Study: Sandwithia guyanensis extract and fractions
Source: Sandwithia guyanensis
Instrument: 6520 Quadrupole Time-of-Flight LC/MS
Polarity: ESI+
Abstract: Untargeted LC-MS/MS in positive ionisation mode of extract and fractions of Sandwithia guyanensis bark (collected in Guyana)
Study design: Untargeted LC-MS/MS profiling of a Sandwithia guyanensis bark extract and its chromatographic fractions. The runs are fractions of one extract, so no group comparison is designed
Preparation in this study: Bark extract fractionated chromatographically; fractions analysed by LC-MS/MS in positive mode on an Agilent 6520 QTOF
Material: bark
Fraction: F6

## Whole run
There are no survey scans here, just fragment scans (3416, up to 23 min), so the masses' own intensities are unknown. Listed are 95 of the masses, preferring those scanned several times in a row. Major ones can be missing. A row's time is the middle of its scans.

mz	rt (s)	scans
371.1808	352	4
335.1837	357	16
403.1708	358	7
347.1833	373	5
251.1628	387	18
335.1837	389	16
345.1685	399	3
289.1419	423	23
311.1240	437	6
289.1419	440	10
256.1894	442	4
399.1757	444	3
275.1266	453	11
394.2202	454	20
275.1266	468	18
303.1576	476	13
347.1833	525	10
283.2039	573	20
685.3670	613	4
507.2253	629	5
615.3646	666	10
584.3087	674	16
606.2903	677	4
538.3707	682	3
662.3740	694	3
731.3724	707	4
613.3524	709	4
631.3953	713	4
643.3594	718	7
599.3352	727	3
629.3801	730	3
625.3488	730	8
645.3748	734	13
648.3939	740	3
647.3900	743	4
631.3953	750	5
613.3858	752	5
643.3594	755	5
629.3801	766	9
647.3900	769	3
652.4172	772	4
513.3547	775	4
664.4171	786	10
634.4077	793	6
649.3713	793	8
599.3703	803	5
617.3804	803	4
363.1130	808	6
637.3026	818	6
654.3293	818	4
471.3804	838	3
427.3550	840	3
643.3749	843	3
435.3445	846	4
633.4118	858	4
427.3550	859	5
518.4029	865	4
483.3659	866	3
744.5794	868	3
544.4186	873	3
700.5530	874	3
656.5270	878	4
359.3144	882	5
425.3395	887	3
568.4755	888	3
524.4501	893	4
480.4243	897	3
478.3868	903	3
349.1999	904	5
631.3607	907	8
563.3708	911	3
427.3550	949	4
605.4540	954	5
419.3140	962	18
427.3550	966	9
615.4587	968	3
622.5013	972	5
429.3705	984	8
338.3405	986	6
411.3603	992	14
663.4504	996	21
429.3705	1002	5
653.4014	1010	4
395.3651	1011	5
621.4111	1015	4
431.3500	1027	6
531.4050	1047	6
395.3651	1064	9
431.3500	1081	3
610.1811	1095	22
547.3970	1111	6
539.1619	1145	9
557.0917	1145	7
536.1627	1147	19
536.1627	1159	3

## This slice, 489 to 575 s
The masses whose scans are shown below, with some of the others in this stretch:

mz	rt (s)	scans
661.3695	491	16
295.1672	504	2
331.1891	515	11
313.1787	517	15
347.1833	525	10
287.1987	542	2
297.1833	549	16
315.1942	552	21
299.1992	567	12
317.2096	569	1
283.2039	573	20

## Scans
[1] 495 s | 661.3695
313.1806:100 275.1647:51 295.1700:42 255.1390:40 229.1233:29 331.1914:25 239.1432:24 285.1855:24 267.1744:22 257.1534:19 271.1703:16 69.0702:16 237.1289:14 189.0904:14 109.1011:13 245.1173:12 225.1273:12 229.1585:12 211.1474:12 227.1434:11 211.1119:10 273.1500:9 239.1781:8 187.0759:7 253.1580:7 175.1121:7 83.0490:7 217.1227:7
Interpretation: Tentative formulas, best first: C40H53O8+, score 0.57; C33H58O11P+, score 0.15. If right, neutral C40H52O8, [M+H]+. If C40H53O8+: peaks explained: 331.1914 C20H27O4+, 313.1806 C20H25O3+, 295.1700 C20H23O2+, 285.1855 C19H25O2+, 275.1647 C17H23O3+, 271.1703 C18H23O2+, 267.1744 C19H23O+, 257.1534 C17H21O2+, 255.1390 C17H19O2+, 253.1580 C18H21O+, 245.1173 C15H17O3+, 239.1432 C17H19O+, 229.1585 C16H21O+, 229.1233 C15H17O2+, 227.1434 C16H19O+, 225.1273 C16H17O+, 217.1227 C14H17O2+, 211.1474 C16H19+, 211.1119 C15H15O+, 189.0904 C12H13O2+, 187.0759 C12H11O2+, 175.1121 C12H15O+, 109.1011 C8H13+, 83.0490 C5H7O+, 69.0702 C5H9+. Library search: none.

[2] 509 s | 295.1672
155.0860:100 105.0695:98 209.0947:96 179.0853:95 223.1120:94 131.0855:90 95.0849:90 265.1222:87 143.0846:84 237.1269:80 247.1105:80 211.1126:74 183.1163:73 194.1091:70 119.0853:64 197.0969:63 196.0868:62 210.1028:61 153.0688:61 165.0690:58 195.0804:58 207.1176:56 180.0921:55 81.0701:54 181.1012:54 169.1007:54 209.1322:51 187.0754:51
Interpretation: Best ion formula, uncertain: C20H23O2+. Another ion of the same compound would help confirm this. Estimated probability 0.86.
Peak formulas, by exact mass:
- 81.0701: C6H9+
- 95.0849: C7H11+
- 105.0695: C8H9+
- 119.0853: C9H11+
- 131.0855: C10H11+
- 155.0860: C12H11+
- 165.0690: C13H9+
- 169.1007: C13H13+
- 179.0853: C14H11+
- 181.1012: C14H13+
- 183.1163: C14H15+
- 187.0754: C12H11O2+
- 194.1091: C15H14+•
- 195.0804: C14H11O+
- 197.0969: C14H13O+ (C6H10O lost)
- 207.1176: C16H15+ (C4H8O2 lost)
- 209.1322: C16H17+ (C4H6O2 lost)
- 211.1126: C15H15O+ (C5H8O lost)
- 223.1120: C16H15O+ (C4H8O lost)
- 237.1269: C17H17O+ (C3H6O lost)
- 265.1222: C18H17O2+ (C2H6 lost)

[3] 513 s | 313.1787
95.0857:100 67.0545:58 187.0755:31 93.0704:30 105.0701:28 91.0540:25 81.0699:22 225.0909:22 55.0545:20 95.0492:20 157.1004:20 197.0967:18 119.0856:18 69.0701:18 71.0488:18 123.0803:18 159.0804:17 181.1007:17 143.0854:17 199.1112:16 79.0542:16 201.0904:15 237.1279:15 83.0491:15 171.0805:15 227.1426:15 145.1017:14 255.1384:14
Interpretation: Ion formula C20H25O3+; adduct and structure open. Estimated probability 1.00.
Peak formulas, by exact mass:
- 55.0545: C4H7+
- 67.0545: C5H7+
- 69.0701: C5H9+
- 71.0488: C4H7O+
- 79.0542: C6H7+
- 81.0699: C6H9+
- 83.0491: C5H7O+
- 91.0540: C7H7+
- 93.0704: C7H9+
- 95.0492: C6H7O+
- 95.0857: C7H11+
- 105.0701: C8H9+
- 119.0856: C9H11+
- 123.0803: C8H11O+
- 143.0854: C11H11+
- 145.1017: C11H13+
- 157.1004: C12H13+
- 159.0804: C11H11O+
- 171.0805: C12H11O+
- 181.1007: C14H13+
- 187.0755: C12H11O2+
- 197.0967: C14H13O+
- 199.1112: C14H15O+
- 201.0904: C13H13O2+
- 225.0909: C15H13O2+ (C5H12O lost)
- 227.1426: C16H19O+ (C4H6O2 lost)
- 237.1279: C17H17O+ (C3H8O2 lost)
- 255.1384: C17H19O2+ (C3H6O lost)

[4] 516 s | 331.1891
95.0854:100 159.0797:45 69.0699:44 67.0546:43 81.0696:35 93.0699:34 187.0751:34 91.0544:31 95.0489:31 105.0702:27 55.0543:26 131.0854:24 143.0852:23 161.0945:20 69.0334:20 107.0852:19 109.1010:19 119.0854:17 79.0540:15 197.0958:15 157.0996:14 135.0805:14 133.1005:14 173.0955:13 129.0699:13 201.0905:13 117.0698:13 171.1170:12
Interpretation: Ion formula C20H27O4+; adduct and structure open. Estimated probability 1.00.
Peak formulas, by exact mass:
- 55.0543: C4H7+
- 67.0546: C5H7+
- 69.0334: C4H5O+
- 69.0699: C5H9+
- 79.0540: C6H7+
- 81.0696: C6H9+
- 91.0544: C7H7+
- 93.0699: C7H9+
- 95.0489: C6H7O+
- 95.0854: C7H11+
- 105.0702: C8H9+
- 107.0852: C8H11+
- 109.1010: C8H13+
- 117.0698: C9H9+
- 119.0854: C9H11+
- 129.0699: C10H9+
- 131.0854: C10H11+
- 133.1005: C10H13+
- 135.0805: C9H11O+
- 143.0852: C11H11+
- 159.0797: C11H11O+
- 171.1170: C13H15+
- 173.0955: C12H13O+
- 187.0751: C12H11O2+
- 197.0958: C14H13O+
- 201.0905: C13H13O2+

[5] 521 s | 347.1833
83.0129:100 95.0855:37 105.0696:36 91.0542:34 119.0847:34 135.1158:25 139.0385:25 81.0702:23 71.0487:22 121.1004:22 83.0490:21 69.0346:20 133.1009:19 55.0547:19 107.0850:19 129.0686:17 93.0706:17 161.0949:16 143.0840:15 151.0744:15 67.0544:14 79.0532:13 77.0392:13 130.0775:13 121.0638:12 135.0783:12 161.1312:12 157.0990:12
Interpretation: Ion formula C20H27O5+; adduct and structure open. Estimated probability 1.00.
Peak formulas, by exact mass:
- 55.0547: C4H7+
- 67.0544: C5H7+
- 71.0487: C4H7O+
- 77.0392: C6H5+
- 81.0702: C6H9+
- 83.0129: C4H3O2+
- 83.0490: C5H7O+
- 91.0542: C7H7+
- 93.0706: C7H9+
- 95.0855: C7H11+
- 105.0696: C8H9+
- 107.0850: C8H11+
- 119.0847: C9H11+
- 130.0775: C10H10+•
- 133.1009: C10H13+
- 139.0385: C7H7O3+

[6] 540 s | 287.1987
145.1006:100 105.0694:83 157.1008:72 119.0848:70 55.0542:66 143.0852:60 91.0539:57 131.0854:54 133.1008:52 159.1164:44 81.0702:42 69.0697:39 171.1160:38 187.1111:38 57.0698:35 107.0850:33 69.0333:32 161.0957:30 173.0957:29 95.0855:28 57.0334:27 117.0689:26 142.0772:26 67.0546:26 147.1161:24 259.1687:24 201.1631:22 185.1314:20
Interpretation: Ion formula C19H27O2+; adduct and structure open. Estimated probability 0.96.
Peak formulas, by exact mass:
- 55.0542: C4H7+
- 57.0334: C3H5O+
- 57.0698: C4H9+
- 67.0546: C5H7+
- 69.0333: C4H5O+
- 69.0697: C5H9+
- 81.0702: C6H9+
- 91.0539: C7H7+
- 95.0855: C7H11+
- 105.0694: C8H9+
- 107.0850: C8H11+
- 119.0848: C9H11+
- 131.0854: C10H11+
- 133.1008: C10H13+
- 142.0772: C11H10+•
- 143.0852: C11H11+
- 145.1006: C11H13+
- 147.1161: C11H15+
- 157.1008: C12H13+
- 159.1164: C12H15+
- 161.0957: C11H13O+
- 171.1160: C13H15+
- 173.0957: C12H13O+
- 187.1111: C13H15O+
- 201.1631: C15H21+ (C4H6O2 lost)
- 259.1687: C17H23O2+ (C2H4 lost)

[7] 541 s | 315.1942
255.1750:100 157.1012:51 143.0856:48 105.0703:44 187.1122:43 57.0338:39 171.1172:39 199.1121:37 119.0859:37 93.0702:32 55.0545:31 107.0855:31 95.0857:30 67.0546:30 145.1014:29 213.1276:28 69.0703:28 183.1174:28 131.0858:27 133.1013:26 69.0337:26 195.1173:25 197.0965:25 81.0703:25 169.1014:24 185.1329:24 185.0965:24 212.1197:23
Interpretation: Ion formula C20H27O3+; adduct and structure open. Estimated probability 1.00.
Peak formulas, by exact mass:
- 55.0545: C4H7+
- 57.0338: C3H5O+
- 67.0546: C5H7+
- 69.0337: C4H5O+
- 69.0703: C5H9+
- 81.0703: C6H9+
- 93.0702: C7H9+
- 95.0857: C7H11+
- 105.0703: C8H9+
- 107.0855: C8H11+
- 119.0859: C9H11+
- 131.0858: C10H11+
- 133.1013: C10H13+
- 143.0856: C11H11+
- 145.1014: C11H13+
- 157.1012: C12H13+
- 169.1014: C13H13+
- 171.1172: C13H15+
- 183.1174: C14H15+
- 185.0965: C13H13O+
- 185.1329: C14H17+
- 187.1122: C13H15O+
- 195.1173: C15H15+
- 197.0965: C14H13O+
- 199.1121: C14H15O+
- 212.1197: C15H16O+•
- 213.1276: C15H17O+
- 255.1750: C18H23O+ (C2H4O2 lost)

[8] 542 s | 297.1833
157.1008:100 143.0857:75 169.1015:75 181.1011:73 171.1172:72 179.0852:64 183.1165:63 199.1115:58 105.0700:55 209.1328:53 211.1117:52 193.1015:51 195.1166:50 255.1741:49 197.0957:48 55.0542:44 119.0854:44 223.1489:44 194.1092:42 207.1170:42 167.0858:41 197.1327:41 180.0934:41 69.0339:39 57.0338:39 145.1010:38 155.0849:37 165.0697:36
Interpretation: Ion formula C20H25O2+; adduct and structure open. Estimated probability 0.93.
Peak formulas, by exact mass:
- 55.0542: C4H7+
- 57.0338: C3H5O+
- 69.0339: C4H5O+
- 105.0700: C8H9+
- 119.0854: C9H11+
- 143.0857: C11H11+
- 145.1010: C11H13+
- 155.0849: C12H11+
- 157.1008: C12H13+
- 165.0697: C13H9+
- 167.0858: C13H11+
- 169.1015: C13H13+
- 171.1172: C13H15+
- 179.0852: C14H11+
- 180.0934: C14H12+•
- 181.1011: C14H13+
- 183.1165: C14H15+
- 193.1015: C15H13+
- 194.1092: C15H14+•
- 195.1166: C15H15+
- 197.0957: C14H13O+
- 197.1327: C15H17+
- 199.1115: C14H15O+ (C6H10O lost)
- 207.1170: C16H15+ (C4H10O2 lost)
- 209.1328: C16H17+ (C4H8O2 lost)
- 211.1117: C15H15O+ (C5H10O lost)
- 223.1489: C17H19+ (C3H6O2 lost)
- 255.1741: C18H23O+ (C2H2O lost)

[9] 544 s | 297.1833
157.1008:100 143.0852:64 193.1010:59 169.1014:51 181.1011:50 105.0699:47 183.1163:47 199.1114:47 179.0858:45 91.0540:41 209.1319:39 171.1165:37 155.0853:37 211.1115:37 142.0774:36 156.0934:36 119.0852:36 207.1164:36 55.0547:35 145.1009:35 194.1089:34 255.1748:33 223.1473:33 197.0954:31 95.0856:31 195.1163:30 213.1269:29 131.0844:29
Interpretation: Ion formula C20H25O2+; adduct and structure open. Estimated probability 0.93.
Peak formulas, by exact mass:
- 55.0547: C4H7+
- 91.0540: C7H7+
- 95.0856: C7H11+
- 105.0699: C8H9+
- 119.0852: C9H11+
- 142.0774: C11H10+•
- 143.0852: C11H11+
- 145.1009: C11H13+
- 155.0853: C12H11+
- 156.0934: C12H12+•
- 157.1008: C12H13+
- 169.1014: C13H13+
- 171.1165: C13H15+
- 179.0858: C14H11+
- 181.1011: C14H13+
- 183.1163: C14H15+
- 193.1010: C15H13+
- 194.1089: C15H14+•
- 195.1163: C15H15+
- 197.0954: C14H13O+
- 199.1114: C14H15O+ (C6H10O lost)
- 207.1164: C16H15+ (C4H10O2 lost)
- 209.1319: C16H17+ (C4H8O2 lost)
- 211.1115: C15H15O+ (C5H10O lost)
- 213.1269: C15H17O+ (C5H8O lost)
- 223.1473: C17H19+ (C3H6O2 lost)
- 255.1748: C18H23O+ (C2H2O lost)

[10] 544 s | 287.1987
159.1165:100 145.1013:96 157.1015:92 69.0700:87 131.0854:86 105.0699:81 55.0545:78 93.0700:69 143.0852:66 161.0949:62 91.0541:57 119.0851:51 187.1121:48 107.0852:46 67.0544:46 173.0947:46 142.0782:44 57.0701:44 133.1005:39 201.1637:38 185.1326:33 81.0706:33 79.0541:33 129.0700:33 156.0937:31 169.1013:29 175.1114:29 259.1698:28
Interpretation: Best ion formula, uncertain: C19H27O2+. Estimated probability 0.77.
Peak formulas, by exact mass:
- 55.0545: C4H7+
- 57.0701: C4H9+
- 67.0544: C5H7+
- 69.0700: C5H9+
- 79.0541: C6H7+
- 81.0706: C6H9+
- 91.0541: C7H7+
- 93.0700: C7H9+
- 105.0699: C8H9+
- 107.0852: C8H11+
- 119.0851: C9H11+
- 129.0700: C10H9+
- 131.0854: C10H11+
- 133.1005: C10H13+
- 142.0782: C11H10+•
- 143.0852: C11H11+
- 145.1013: C11H13+
- 156.0937: C12H12+•
- 157.1015: C12H13+
- 159.1165: C12H15+
- 169.1013: C13H13+
- 175.1114: C12H15O+
- 185.1326: C14H17+
- 187.1121: C13H15O+
- 201.1637: C15H21+ (C4H6O2 lost)
- 259.1698: C17H23O2+ (C2H4 lost)

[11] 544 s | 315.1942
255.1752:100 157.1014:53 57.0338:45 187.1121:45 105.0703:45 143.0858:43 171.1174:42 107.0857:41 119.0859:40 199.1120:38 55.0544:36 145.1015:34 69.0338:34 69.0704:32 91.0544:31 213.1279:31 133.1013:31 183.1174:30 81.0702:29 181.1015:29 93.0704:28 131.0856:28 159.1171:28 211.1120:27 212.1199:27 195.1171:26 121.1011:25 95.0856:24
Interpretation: Ion formula C20H27O3+; adduct and structure open. Estimated probability 1.00.
Peak formulas, by exact mass:
- 55.0544: C4H7+
- 57.0338: C3H5O+
- 69.0338: C4H5O+
- 69.0704: C5H9+
- 81.0702: C6H9+
- 91.0544: C7H7+
- 93.0704: C7H9+
- 95.0856: C7H11+
- 105.0703: C8H9+
- 107.0857: C8H11+
- 119.0859: C9H11+
- 131.0856: C10H11+
- 133.1013: C10H13+
- 143.0858: C11H11+
- 145.1015: C11H13+
- 157.1014: C12H13+
- 159.1171: C12H15+
- 171.1174: C13H15+
- 181.1015: C14H13+
- 183.1174: C14H15+
- 187.1121: C13H15O+
- 195.1171: C15H15+
- 199.1120: C14H15O+
- 211.1120: C15H15O+
- 212.1199: C15H16O+•
- 213.1279: C15H17O+
- 255.1752: C18H23O+ (C2H4O2 lost)

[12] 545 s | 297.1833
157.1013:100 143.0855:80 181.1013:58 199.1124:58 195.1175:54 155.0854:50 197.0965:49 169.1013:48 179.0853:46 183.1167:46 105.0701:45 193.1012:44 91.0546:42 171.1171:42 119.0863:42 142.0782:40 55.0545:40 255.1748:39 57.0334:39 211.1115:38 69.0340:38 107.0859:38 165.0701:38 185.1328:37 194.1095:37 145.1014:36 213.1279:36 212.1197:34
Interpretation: Ion formula C20H25O2+; adduct and structure open. Estimated probability 0.93.
Peak formulas, by exact mass:
- 55.0545: C4H7+
- 57.0334: C3H5O+
- 69.0340: C4H5O+
- 91.0546: C7H7+
- 105.0701: C8H9+
- 107.0859: C8H11+
- 119.0863: C9H11+
- 142.0782: C11H10+•
- 143.0855: C11H11+
- 145.1014: C11H13+
- 155.0854: C12H11+
- 157.1013: C12H13+
- 165.0701: C13H9+
- 169.1013: C13H13+
- 171.1171: C13H15+
- 179.0853: C14H11+
- 181.1013: C14H13+
- 183.1167: C14H15+
- 185.1328: C14H17+
- 193.1012: C15H13+
- 194.1095: C15H14+•
- 195.1175: C15H15+
- 197.0965: C14H13O+
- 199.1124: C14H15O+ (C6H10O lost)
- 211.1115: C15H15O+ (C5H10O lost)
- 212.1197: C15H16O+•
- 213.1279: C15H17O+ (C5H8O lost)
- 255.1748: C18H23O+ (C2H2O lost)

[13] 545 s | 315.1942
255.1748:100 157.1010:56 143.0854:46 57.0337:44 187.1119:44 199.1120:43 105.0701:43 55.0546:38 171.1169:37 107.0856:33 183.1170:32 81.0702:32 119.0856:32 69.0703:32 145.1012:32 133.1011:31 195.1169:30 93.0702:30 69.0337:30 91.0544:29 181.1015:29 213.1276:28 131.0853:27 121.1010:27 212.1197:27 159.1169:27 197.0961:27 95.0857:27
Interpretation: Ion formula C20H27O3+; adduct and structure open. Estimated probability 1.00.
Peak formulas, by exact mass:
- 55.0546: C4H7+
- 57.0337: C3H5O+
- 69.0337: C4H5O+
- 69.0703: C5H9+
- 81.0702: C6H9+
- 91.0544: C7H7+
- 93.0702: C7H9+
- 95.0857: C7H11+
- 105.0701: C8H9+
- 107.0856: C8H11+
- 119.0856: C9H11+
- 131.0853: C10H11+
- 133.1011: C10H13+
- 143.0854: C11H11+
- 145.1012: C11H13+
- 157.1010: C12H13+
- 159.1169: C12H15+
- 171.1169: C13H15+
- 181.1015: C14H13+
- 183.1170: C14H15+
- 187.1119: C13H15O+
- 195.1169: C15H15+
- 197.0961: C14H13O+
- 199.1120: C14H15O+
- 212.1197: C15H16O+•
- 213.1276: C15H17O+
- 255.1748: C18H23O+ (C2H4O2 lost)

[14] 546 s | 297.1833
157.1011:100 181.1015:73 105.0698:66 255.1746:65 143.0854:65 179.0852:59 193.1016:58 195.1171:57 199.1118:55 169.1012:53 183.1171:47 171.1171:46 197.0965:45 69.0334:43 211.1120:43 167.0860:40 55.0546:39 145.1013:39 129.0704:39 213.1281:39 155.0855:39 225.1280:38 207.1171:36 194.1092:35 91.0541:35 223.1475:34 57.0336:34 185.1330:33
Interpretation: Ion formula C20H25O2+; adduct and structure open. Estimated probability 0.93.
Peak formulas, by exact mass:
- 55.0546: C4H7+
- 57.0336: C3H5O+
- 69.0334: C4H5O+
- 91.0541: C7H7+
- 105.0698: C8H9+
- 129.0704: C10H9+
- 143.0854: C11H11+
- 145.1013: C11H13+
- 155.0855: C12H11+
- 157.1011: C12H13+
- 167.0860: C13H11+
- 169.1012: C13H13+
- 171.1171: C13H15+
- 179.0852: C14H11+
- 181.1015: C14H13+
- 183.1171: C14H15+
- 185.1330: C14H17+
- 193.1016: C15H13+
- 194.1092: C15H14+•
- 195.1171: C15H15+
- 197.0965: C14H13O+
- 199.1118: C14H15O+ (C6H10O lost)
- 207.1171: C16H15+ (C4H10O2 lost)
- 211.1120: C15H15O+ (C5H10O lost)
- 213.1281: C15H17O+ (C5H8O lost)
- 223.1475: C17H19+ (C3H6O2 lost)
- 225.1280: C16H17O+ (C4H8O lost)
- 255.1746: C18H23O+ (C2H2O lost)

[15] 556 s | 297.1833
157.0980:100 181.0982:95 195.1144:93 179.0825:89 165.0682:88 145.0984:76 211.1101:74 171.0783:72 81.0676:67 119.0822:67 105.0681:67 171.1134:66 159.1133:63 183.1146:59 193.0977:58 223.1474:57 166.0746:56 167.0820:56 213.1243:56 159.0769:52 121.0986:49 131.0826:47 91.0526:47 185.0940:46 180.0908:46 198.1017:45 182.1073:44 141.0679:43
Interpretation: Ion formula C20H25O2+; adduct and structure open. A better scan would help confirm this. Much of the strong signal is not assigned to this ion.

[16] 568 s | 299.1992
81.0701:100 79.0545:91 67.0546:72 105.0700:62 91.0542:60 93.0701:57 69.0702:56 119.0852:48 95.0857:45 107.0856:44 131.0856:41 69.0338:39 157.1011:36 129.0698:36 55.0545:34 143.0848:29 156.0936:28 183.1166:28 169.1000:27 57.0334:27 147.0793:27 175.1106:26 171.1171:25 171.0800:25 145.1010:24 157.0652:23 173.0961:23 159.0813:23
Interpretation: Ion formula C20H27O2+; adduct and structure open. Estimated probability 1.00.
Peak formulas, by exact mass:
- 55.0545: C4H7+
- 57.0334: C3H5O+
- 67.0546: C5H7+
- 69.0338: C4H5O+
- 69.0702: C5H9+
- 79.0545: C6H7+
- 81.0701: C6H9+
- 91.0542: C7H7+
- 93.0701: C7H9+
- 95.0857: C7H11+
- 105.0700: C8H9+
- 107.0856: C8H11+
- 119.0852: C9H11+
- 129.0698: C10H9+
- 131.0856: C10H11+
- 143.0848: C11H11+
- 145.1010: C11H13+
- 156.0936: C12H12+•
- 157.0652: C11H9O+
- 157.1011: C12H13+
- 159.0813: C11H11O+
- 171.0800: C12H11O+
- 171.1171: C13H15+
- 173.0961: C12H13O+
- 183.1166: C14H15+

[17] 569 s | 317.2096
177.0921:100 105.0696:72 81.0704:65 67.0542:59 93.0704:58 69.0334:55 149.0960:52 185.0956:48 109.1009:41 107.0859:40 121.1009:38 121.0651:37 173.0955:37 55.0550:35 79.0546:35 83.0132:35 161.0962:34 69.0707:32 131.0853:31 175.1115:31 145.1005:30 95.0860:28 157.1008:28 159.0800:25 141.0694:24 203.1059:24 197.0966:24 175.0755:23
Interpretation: Ion C20H29O3+, likely [M+H]+ of C20H28O3; structure open. Estimated probability 0.92.
Peak formulas, by exact mass:
- 55.0550: C4H7+
- 67.0542: C5H7+
- 69.0334: C4H5O+
- 69.0707: C5H9+
- 79.0546: C6H7+
- 81.0704: C6H9+
- 83.0132: C4H3O2+
- 93.0704: C7H9+
- 95.0860: C7H11+
- 105.0696: C8H9+
- 107.0859: C8H11+
- 109.1009: C8H13+
- 121.0651: C8H9O+
- 131.0853: C10H11+
- 141.0694: C11H9+
- 145.1005: C11H13+
- 149.0960: C10H13O+
- 157.1008: C12H13+
- 159.0800: C11H11O+
- 161.0962: C11H13O+
- 173.0955: C12H13O+
- 175.0755: C11H11O2+
- 175.1115: C12H15O+
- 177.0921: C11H13O2+
- 185.0956: C13H13O+
- 203.1059: C13H15O2+
Structure candidates for C20H28O3 [M+H]+, most likely first:
- 15% CC(C)c1ccc2c(c1)C(O)CC1C(C)(C(=O)O)CCCC21C
- 4% C=CC1(C)CC2CCC3C(C)(C(=O)O)CCCC3(C)C2=CC1=O
- 81% none of these

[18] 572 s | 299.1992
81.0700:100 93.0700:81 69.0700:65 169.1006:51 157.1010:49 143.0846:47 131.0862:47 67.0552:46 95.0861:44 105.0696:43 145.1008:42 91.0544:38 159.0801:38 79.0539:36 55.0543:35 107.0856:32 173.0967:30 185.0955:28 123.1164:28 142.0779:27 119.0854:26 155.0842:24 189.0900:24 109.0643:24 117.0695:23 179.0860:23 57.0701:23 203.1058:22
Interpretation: Ion formula C20H27O2+; adduct and structure open. Estimated probability 1.00.
Peak formulas, by exact mass:
- 55.0543: C4H7+
- 57.0701: C4H9+
- 67.0552: C5H7+
- 69.0700: C5H9+
- 79.0539: C6H7+
- 81.0700: C6H9+
- 91.0544: C7H7+
- 93.0700: C7H9+
- 95.0861: C7H11+
- 105.0696: C8H9+
- 107.0856: C8H11+
- 109.0643: C7H9O+
- 117.0695: C9H9+
- 119.0854: C9H11+
- 123.1164: C9H15+
- 131.0862: C10H11+
- 142.0779: C11H10+•
- 143.0846: C11H11+
- 145.1008: C11H13+
- 157.1010: C12H13+
- 159.0801: C11H11O+
- 169.1006: C13H13+
- 173.0967: C12H13O+
- 185.0955: C13H13O+
- 203.1058: C13H15O2+ (C7H12 lost)

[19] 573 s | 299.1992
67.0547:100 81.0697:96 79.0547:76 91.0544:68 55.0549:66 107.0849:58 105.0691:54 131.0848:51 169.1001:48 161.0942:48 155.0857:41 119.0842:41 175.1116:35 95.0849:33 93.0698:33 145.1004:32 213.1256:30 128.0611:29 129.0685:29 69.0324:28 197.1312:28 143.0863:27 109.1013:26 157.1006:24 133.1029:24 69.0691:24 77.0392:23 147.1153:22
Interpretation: Ion formula C20H27O2+; adduct and structure open. Estimated probability 1.00.
Peak formulas, by exact mass:
- 55.0549: C4H7+
- 67.0547: C5H7+
- 69.0691: C5H9+
- 77.0392: C6H5+
- 79.0547: C6H7+
- 81.0697: C6H9+
- 91.0544: C7H7+
- 93.0698: C7H9+
- 95.0849: C7H11+
- 105.0691: C8H9+
- 107.0849: C8H11+
- 109.1013: C8H13+
- 131.0848: C10H11+
- 143.0863: C11H11+
- 145.1004: C11H13+
- 155.0857: C12H11+
- 157.1006: C12H13+
- 175.1116: C12H15O+

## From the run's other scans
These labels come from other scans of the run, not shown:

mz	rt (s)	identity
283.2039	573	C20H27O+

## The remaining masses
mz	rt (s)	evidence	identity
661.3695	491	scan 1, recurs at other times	no label (perhaps background, or a peak's tail)
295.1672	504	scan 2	tentatively C20H23O2+
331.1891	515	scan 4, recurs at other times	C20H27O4+ (perhaps background, or a peak's tail)
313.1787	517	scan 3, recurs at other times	C20H25O3+ (perhaps background, or a peak's tail)
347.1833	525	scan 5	C20H27O5+
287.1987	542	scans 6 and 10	C19H27O2+
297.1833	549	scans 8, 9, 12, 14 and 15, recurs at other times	C20H25O2+ (perhaps background, or a peak's tail)
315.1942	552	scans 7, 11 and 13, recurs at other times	C20H27O3+ (perhaps background, or a peak's tail)
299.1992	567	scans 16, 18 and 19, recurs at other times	C20H27O2+ (perhaps background, or a peak's tail)
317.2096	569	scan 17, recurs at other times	probably C20H28O3 [M+H]+ (perhaps background, or a peak's tail)